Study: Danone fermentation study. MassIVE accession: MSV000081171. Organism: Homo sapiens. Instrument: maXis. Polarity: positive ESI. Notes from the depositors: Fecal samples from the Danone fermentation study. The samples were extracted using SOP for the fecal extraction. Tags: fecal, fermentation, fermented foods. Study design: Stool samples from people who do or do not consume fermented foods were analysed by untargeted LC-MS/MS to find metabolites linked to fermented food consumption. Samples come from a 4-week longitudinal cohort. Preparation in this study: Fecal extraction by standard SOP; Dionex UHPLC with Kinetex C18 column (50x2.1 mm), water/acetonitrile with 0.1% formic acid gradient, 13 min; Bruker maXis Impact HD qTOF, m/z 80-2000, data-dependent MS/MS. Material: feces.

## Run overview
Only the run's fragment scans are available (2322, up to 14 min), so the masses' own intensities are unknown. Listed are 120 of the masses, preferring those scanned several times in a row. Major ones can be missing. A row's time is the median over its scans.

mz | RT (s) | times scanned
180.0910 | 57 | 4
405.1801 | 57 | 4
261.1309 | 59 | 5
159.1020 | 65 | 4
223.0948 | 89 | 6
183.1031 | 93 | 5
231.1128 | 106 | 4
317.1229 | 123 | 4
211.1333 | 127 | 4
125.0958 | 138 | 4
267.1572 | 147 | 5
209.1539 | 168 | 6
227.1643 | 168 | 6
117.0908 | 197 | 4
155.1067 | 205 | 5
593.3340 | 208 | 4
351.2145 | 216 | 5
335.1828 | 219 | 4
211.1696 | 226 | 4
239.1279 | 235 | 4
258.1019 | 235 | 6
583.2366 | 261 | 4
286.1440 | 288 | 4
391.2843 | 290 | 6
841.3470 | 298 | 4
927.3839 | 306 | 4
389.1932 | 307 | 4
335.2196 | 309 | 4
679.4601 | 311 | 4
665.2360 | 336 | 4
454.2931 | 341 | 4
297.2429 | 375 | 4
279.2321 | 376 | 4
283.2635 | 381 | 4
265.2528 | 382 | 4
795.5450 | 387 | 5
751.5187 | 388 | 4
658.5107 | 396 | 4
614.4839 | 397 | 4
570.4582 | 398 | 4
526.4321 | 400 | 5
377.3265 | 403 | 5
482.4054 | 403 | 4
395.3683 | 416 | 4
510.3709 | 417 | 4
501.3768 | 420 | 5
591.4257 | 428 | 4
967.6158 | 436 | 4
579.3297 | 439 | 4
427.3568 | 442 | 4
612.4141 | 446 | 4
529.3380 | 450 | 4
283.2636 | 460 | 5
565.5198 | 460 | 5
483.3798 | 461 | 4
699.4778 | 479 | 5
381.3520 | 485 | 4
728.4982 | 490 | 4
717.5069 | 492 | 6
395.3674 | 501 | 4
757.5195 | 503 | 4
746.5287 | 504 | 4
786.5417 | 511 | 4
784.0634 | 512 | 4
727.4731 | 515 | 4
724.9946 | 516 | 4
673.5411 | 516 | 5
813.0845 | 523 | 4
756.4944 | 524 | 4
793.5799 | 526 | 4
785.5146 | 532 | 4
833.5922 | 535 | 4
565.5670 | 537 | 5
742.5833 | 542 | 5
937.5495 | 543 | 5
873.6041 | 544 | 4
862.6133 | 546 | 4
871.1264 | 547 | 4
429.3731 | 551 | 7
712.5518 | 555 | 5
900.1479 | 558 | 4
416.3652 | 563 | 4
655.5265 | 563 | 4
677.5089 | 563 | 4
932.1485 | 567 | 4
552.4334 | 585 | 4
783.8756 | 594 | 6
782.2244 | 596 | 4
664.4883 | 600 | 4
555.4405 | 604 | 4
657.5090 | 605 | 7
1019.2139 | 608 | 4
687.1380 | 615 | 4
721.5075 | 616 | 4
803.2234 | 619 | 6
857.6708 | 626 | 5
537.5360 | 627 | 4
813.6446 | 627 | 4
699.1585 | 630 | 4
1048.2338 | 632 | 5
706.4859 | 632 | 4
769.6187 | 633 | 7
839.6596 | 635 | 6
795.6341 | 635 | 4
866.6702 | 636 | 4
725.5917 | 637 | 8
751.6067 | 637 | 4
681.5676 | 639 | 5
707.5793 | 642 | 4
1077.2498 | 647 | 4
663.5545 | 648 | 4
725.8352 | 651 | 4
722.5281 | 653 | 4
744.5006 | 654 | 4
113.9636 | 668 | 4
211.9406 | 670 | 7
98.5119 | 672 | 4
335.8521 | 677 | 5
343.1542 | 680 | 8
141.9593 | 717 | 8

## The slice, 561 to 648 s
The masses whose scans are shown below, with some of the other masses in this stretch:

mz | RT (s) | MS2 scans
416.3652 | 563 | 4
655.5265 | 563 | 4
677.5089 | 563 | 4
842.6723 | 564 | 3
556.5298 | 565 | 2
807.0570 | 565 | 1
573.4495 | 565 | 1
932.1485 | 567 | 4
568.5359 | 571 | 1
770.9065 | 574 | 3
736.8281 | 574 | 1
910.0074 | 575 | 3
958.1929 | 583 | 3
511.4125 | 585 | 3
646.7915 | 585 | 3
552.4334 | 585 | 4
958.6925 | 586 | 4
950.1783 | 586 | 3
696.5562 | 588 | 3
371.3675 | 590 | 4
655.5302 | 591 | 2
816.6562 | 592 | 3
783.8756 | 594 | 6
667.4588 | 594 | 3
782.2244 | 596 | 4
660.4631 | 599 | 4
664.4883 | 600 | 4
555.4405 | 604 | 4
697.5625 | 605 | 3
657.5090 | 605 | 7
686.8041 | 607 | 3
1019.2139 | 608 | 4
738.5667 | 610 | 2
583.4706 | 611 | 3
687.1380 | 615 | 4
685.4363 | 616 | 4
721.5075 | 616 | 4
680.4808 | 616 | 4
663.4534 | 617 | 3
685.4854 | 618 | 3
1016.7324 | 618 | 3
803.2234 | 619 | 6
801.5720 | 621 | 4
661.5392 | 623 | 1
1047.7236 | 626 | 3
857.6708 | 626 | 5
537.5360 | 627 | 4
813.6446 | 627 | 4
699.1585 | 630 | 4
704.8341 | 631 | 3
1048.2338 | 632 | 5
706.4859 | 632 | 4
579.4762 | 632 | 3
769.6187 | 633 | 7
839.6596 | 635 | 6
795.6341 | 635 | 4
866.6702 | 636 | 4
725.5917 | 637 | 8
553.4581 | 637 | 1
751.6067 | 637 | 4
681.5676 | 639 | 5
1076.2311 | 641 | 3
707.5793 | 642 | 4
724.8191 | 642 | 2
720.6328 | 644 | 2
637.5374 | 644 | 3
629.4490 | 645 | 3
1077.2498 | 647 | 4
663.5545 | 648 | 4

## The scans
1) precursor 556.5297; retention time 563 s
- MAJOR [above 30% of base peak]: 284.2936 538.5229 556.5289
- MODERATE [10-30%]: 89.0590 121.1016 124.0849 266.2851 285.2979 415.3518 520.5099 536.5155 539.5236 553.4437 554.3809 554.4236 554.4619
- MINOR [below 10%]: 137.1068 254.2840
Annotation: Ion formula C34H70NO4+; adduct and structure open.

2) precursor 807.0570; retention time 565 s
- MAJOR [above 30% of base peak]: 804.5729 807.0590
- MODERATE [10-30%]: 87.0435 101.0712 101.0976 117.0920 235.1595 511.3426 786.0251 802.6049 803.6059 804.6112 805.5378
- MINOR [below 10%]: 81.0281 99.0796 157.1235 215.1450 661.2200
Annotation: Low-mass fragments fit 101.0712 C4H9N2O+, 87.0435 C4H7O2+.

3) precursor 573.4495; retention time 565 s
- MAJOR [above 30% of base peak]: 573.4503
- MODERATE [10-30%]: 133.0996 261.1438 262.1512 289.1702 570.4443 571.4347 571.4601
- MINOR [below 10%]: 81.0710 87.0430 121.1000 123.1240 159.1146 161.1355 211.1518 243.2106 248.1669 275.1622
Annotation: Ion formula probably C36H61O5+. A better scan would help confirm this.

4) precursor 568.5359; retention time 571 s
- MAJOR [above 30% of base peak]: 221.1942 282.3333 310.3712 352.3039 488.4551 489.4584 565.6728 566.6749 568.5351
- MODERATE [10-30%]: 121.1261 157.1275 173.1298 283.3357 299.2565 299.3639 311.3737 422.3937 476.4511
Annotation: Unknown.

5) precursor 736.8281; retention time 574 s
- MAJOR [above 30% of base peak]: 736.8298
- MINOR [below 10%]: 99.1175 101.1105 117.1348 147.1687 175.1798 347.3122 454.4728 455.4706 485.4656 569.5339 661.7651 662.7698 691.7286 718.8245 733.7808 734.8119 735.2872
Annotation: Low-mass fragments fit 99.1175 C7H15+.

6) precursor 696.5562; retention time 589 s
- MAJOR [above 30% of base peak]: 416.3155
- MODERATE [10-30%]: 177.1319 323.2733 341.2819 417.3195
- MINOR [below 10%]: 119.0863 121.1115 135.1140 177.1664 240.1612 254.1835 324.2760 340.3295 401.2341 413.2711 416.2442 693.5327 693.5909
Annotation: Ion formula C44H74NO5+; adduct and structure open. Estimated probability 0.94.
Peak formulas, by exact mass:
  119.0863 = C9H11+
  323.2733 = C24H35+
  341.2819 = C24H37O+
  401.2341 = C24H33O5+
  416.2442 = C24H34NO5+
  416.3155 = C26H42NO3+
Ranked candidates for C44H73NO5 [M+H]+:
  CCCCCC=CCC=CCCCCCCCC(=O)OC1CCC2(C)C(CCC3C2CCC2(C)C(C(C)CCC(=O)NCC(=O)O)CCC32)C1 0.20
  CCCCCC=CCC=CCCCCCCCC(=O)OC(COC(=O)CCCCCCCC=CCCCCCCCCO)Nc1ccccc1 (in silico) 0.05
  none of these 0.75

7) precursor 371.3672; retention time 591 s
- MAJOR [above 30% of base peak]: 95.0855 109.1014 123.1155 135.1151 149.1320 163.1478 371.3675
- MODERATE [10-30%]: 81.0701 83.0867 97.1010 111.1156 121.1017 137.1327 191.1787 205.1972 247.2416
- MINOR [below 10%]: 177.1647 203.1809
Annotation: Ion formula C27H47+; adduct and structure open. Estimated probability 1.00.
Peak formulas, by exact mass:
  81.0701 = C6H9+
  95.0855 = C7H11+
  97.1010 = C7H13+
  109.1014 = C8H13+
  121.1017 = C9H13+
  137.1327 = C10H17+
  149.1320 = C11H17+
  163.1478 = C12H19+
  191.1787 = C14H23+
  247.2416 = C18H31+
  371.3675 = C27H47+ precursor

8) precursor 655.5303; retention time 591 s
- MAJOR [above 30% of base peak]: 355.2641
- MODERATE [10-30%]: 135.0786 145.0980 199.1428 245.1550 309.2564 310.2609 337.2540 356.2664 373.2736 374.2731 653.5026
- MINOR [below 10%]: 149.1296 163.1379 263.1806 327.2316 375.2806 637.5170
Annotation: Ion formula C42H71O5+; adduct and structure open. Estimated probability 0.98. Likely class: Steroids and steroid derivatives.
Peak formulas, by exact mass:
  309.2564 = C23H33+
  327.2316 = C22H31O2+
  337.2540 = C24H33O+
  355.2641 = C24H35O2+
  373.2736 = C24H37O3+
  637.5170 = C42H69O4+

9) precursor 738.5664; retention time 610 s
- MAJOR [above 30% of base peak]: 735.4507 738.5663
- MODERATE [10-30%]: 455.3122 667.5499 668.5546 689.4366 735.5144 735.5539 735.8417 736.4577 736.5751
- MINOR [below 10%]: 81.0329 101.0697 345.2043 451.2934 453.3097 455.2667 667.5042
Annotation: Ion formula probably C44H77NNaO6+. Another ion of the same compound would help confirm this.

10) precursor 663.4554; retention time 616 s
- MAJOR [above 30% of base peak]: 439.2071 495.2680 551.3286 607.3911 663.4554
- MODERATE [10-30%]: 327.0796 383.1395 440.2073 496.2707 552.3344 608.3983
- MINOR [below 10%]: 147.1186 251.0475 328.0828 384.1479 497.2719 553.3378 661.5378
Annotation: [M+H]+ of Tris(2,4-di-tert-butylphenyl)phosphate (C42H63O4P); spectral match. CC(C)(C)c1ccc(OP(=O)(Oc2ccc(C(C)(C)C)cc2C(C)(C)C)Oc2ccc(C(C)(C)C)cc2C(C)(C)C)c(C(C)(C)C)c1.
Peak formulas, by exact mass:
  383.1395 = C22H24O4P+
  384.1479 = C22H25O4P+•
  495.2680 = C30H40O4P+
  551.3286 = C34H48O4P+
  607.3911 = C38H56O4P+
  608.3983 = C38H57O4P+•
  663.4554 = C42H64O4P+ precursor

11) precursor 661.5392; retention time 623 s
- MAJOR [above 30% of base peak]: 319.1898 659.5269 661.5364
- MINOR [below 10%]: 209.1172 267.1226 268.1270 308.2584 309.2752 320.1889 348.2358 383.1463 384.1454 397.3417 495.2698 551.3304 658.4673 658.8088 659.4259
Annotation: Ion formula probably C41H73O6+.

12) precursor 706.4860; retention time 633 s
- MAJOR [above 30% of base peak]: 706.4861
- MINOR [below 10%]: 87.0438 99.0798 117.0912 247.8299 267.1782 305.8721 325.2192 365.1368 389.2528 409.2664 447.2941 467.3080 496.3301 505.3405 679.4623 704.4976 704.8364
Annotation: Low-mass fragments fit 117.0912 C6H13O2+, 87.0438 C4H7O2+.

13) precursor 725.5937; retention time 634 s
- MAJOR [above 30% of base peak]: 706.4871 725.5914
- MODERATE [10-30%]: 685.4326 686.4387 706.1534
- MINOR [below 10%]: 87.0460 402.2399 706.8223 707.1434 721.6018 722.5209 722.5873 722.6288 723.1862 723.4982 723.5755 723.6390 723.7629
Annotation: Not annotated.

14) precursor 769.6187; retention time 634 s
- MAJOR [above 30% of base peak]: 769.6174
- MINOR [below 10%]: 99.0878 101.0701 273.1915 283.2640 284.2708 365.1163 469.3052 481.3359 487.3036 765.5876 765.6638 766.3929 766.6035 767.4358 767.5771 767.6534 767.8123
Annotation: Low-mass fragments fit 101.0701 C4H9N2O+.

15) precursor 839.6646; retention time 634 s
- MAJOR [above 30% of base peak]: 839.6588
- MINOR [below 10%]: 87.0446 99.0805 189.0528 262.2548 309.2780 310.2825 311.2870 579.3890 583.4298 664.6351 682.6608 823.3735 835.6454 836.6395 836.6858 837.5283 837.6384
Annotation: Low-mass fragments fit 99.0805 C6H11O+, 87.0446 C4H7O2+.

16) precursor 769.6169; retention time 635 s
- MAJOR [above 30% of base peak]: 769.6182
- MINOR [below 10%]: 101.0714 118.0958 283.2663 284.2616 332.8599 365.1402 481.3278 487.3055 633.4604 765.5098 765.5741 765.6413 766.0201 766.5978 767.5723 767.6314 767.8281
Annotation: Low-mass fragments fit 101.0714 C4H9N2O+.

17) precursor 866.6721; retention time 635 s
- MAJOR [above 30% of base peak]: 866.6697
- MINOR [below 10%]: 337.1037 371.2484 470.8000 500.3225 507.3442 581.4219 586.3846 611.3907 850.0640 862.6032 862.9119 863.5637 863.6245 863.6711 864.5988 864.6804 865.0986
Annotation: Ion formula probably C48H93NNaO10+. Another ion of the same compound would help confirm this.

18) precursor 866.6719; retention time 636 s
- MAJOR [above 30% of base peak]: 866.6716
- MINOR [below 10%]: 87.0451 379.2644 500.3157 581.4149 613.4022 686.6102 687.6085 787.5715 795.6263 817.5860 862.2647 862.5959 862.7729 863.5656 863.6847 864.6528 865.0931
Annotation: Ion formula probably C48H93NNaO10+. Another ion of the same compound would help confirm this.

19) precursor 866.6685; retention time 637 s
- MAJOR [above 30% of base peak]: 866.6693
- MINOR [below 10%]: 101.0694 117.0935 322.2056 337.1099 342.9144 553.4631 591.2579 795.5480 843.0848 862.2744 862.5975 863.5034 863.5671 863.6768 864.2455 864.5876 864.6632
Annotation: Ion formula probably C48H93NNaO10+. Another ion of the same compound would help confirm this.

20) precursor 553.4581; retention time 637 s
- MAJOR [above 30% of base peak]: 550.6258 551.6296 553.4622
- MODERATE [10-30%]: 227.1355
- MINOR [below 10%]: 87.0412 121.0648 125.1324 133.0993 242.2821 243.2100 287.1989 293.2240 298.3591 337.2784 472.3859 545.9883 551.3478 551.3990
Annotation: Low-mass fragments fit 125.1324 C9H17+, 121.0648 C8H9O+.

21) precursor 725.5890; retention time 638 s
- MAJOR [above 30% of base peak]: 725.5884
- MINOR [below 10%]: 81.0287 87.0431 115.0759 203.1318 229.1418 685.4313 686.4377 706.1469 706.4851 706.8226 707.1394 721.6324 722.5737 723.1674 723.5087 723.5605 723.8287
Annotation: Low-mass fragments fit 115.0759 C6H11O2+, 87.0431 C4H7O2+.

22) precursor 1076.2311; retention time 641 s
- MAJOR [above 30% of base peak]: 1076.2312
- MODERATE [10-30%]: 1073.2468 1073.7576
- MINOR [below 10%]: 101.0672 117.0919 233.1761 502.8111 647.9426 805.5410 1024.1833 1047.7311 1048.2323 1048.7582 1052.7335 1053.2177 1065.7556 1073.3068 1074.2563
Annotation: Mass differences fit CO to 1048.2323.

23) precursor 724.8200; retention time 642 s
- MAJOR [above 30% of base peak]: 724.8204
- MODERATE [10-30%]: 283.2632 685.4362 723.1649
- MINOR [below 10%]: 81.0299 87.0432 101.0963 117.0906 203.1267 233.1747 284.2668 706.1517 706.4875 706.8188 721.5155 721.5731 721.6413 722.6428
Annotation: Low-mass fragments fit 101.0963 C6H13O+, 87.0432 C4H7O2+.

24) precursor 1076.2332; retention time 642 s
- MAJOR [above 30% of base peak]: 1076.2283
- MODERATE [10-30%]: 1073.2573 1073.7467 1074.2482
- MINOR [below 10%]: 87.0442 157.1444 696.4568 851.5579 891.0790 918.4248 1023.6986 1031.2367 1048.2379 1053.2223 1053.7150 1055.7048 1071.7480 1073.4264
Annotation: Mass differences fit CO to 1048.2379. Low-mass fragments fit 157.1444 C7H17N4+, 87.0442 C4H7O2+.

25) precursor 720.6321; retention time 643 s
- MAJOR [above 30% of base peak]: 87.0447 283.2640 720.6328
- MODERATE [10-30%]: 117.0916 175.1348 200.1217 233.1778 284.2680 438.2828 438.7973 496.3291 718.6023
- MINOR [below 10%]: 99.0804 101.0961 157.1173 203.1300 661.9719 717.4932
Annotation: [M+NH4]+ of C41H82O8; a weak lead is CCCCCCCCCCCCCCCC(=O)OCCOCCOCCOCCOCCOCCOCCCCCCCCCCCCC or something close to it. Estimated probability 0.51.
Peak formulas, by exact mass:
  87.0447 = C4H7O2+
  99.0804 = C6H11O+
  101.0961 = C6H13O+
  117.0916 = C6H13O2+
  175.1348 = C12H17N+•
  233.1778 = C15H23NO+•
  283.2640 = C18H35O2+
  720.6328 = C41H86NO8+ precursor

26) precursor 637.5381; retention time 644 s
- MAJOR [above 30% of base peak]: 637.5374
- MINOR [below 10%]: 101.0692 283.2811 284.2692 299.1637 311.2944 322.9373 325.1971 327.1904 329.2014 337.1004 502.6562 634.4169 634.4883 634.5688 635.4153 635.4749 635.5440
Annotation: Reads as inorganic or metal-containing ion. A better scan would help confirm this. Estimated probability 0.78.

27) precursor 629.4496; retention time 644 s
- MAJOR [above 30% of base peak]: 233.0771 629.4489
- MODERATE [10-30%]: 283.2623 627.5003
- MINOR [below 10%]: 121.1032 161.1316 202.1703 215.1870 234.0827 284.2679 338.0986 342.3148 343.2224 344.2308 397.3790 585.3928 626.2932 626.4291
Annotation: Ion formula probably C37H61N2O6+. A better scan would help confirm this. Estimated probability 0.58.
Peak formulas, by exact mass:
  161.1316 = C12H17+
  233.0771 = C8H13N2O6+
  283.2623 = C18H35O2+
  342.3148 = C24H40N+
  343.2224 = C17H31N2O5+
  397.3790 = C24H49N2O2+
  629.4489 = C37H61N2O6+ precursor

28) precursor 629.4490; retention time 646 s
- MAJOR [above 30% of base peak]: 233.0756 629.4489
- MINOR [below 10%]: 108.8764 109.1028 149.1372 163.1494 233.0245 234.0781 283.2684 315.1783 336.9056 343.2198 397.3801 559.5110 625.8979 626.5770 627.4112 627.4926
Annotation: Ion formula probably C37H61N2O6+. A better scan would help confirm this. Estimated probability 0.74.
Peak formulas, by exact mass:
  233.0756 = C8H13N2O6+
  315.1783 = C16H27O6+
  629.4489 = C37H61N2O6+ precursor

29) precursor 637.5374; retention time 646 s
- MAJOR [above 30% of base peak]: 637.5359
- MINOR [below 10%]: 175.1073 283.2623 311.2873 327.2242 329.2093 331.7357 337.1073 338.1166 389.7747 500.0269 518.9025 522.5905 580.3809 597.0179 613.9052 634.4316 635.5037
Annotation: Reads as inorganic or metal-containing ion. A better scan would help confirm this. Estimated probability 0.78.

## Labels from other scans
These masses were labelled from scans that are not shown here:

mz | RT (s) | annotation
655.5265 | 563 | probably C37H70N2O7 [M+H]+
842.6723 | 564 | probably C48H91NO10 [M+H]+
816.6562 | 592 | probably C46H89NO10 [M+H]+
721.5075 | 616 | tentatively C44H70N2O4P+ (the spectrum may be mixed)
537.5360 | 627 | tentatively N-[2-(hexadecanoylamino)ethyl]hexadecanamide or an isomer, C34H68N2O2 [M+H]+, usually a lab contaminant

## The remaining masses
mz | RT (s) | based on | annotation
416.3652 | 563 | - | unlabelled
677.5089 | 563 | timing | probably [M+Na]+ of the molecule that gives 655.5265 (C37H70N2O7)
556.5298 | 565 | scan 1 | probably C34H70NO4+
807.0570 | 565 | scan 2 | unlabelled
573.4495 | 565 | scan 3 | tentatively C36H61O5+
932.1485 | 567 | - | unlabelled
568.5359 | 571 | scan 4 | unlabelled
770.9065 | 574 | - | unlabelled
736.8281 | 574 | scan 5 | unlabelled
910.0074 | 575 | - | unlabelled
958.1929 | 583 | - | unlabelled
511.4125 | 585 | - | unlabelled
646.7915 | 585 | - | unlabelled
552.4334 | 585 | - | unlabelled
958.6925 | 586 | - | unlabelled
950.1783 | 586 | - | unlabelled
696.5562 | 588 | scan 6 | C44H74NO5+
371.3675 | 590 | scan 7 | C27H47+
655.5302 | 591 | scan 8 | C42H71O5+
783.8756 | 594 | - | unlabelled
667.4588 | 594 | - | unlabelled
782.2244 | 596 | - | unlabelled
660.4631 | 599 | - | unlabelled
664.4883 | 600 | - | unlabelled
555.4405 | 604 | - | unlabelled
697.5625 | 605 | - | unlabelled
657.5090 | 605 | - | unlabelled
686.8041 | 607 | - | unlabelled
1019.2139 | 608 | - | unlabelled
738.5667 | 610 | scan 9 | tentatively C44H77NNaO6+
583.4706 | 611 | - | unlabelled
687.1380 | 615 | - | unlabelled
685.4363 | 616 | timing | probably [M+Na]+ of the molecule that gives 663.4534 (putatively Tris(2,4-di-tert-butylphenyl)phosphate), usually a lab contaminant
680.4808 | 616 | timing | probably [M+NH4]+ of the molecule that gives 663.4534 (putatively Tris(2,4-di-tert-butylphenyl)phosphate), usually a lab contaminant
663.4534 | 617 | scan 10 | putatively Tris(2,4-di-tert-butylphenyl)phosphate, C42H63O4P [M+H]+, usually a lab contaminant
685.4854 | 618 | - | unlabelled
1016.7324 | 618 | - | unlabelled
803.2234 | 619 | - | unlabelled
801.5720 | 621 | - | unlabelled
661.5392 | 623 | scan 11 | tentatively C41H73O6+
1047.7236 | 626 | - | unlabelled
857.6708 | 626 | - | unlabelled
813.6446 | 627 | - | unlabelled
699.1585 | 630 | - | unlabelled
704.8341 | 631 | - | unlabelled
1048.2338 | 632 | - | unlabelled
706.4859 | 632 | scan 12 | unlabelled
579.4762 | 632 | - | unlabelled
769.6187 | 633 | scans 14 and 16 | unlabelled
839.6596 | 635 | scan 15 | unlabelled
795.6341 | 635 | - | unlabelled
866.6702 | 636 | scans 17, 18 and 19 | tentatively C48H93NNaO10+
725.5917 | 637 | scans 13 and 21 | unlabelled
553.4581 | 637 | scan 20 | unlabelled
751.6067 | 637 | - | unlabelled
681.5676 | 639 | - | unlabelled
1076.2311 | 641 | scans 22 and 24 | unlabelled
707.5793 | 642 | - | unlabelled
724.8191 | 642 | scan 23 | unlabelled
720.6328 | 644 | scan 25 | tentatively CCCCCCCCCCCCCCCC(=O)OCCOCCOCCOCCOCCOCCOCCCCCCCCCCCCC or an isomer, C41H82O8 [M+NH4]+, usually a lab contaminant
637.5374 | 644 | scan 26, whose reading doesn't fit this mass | unlabelled
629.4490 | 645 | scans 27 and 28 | tentatively C37H61N2O6+
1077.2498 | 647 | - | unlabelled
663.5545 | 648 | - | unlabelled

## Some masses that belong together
- At 563 s, 2 masses probably come from one molecule, C37H70N2O7: 655.5265 [M+H]+ and 677.5089 [M+Na]+.
- At 617 s, 3 masses probably come from one molecule, putatively Tris(2,4-di-tert-butylphenyl)phosphate (C42H63O4P), usually a lab contaminant: 663.4534 [M+H]+, 685.4363 [M+Na]+ and 680.4808 [M+NH4]+.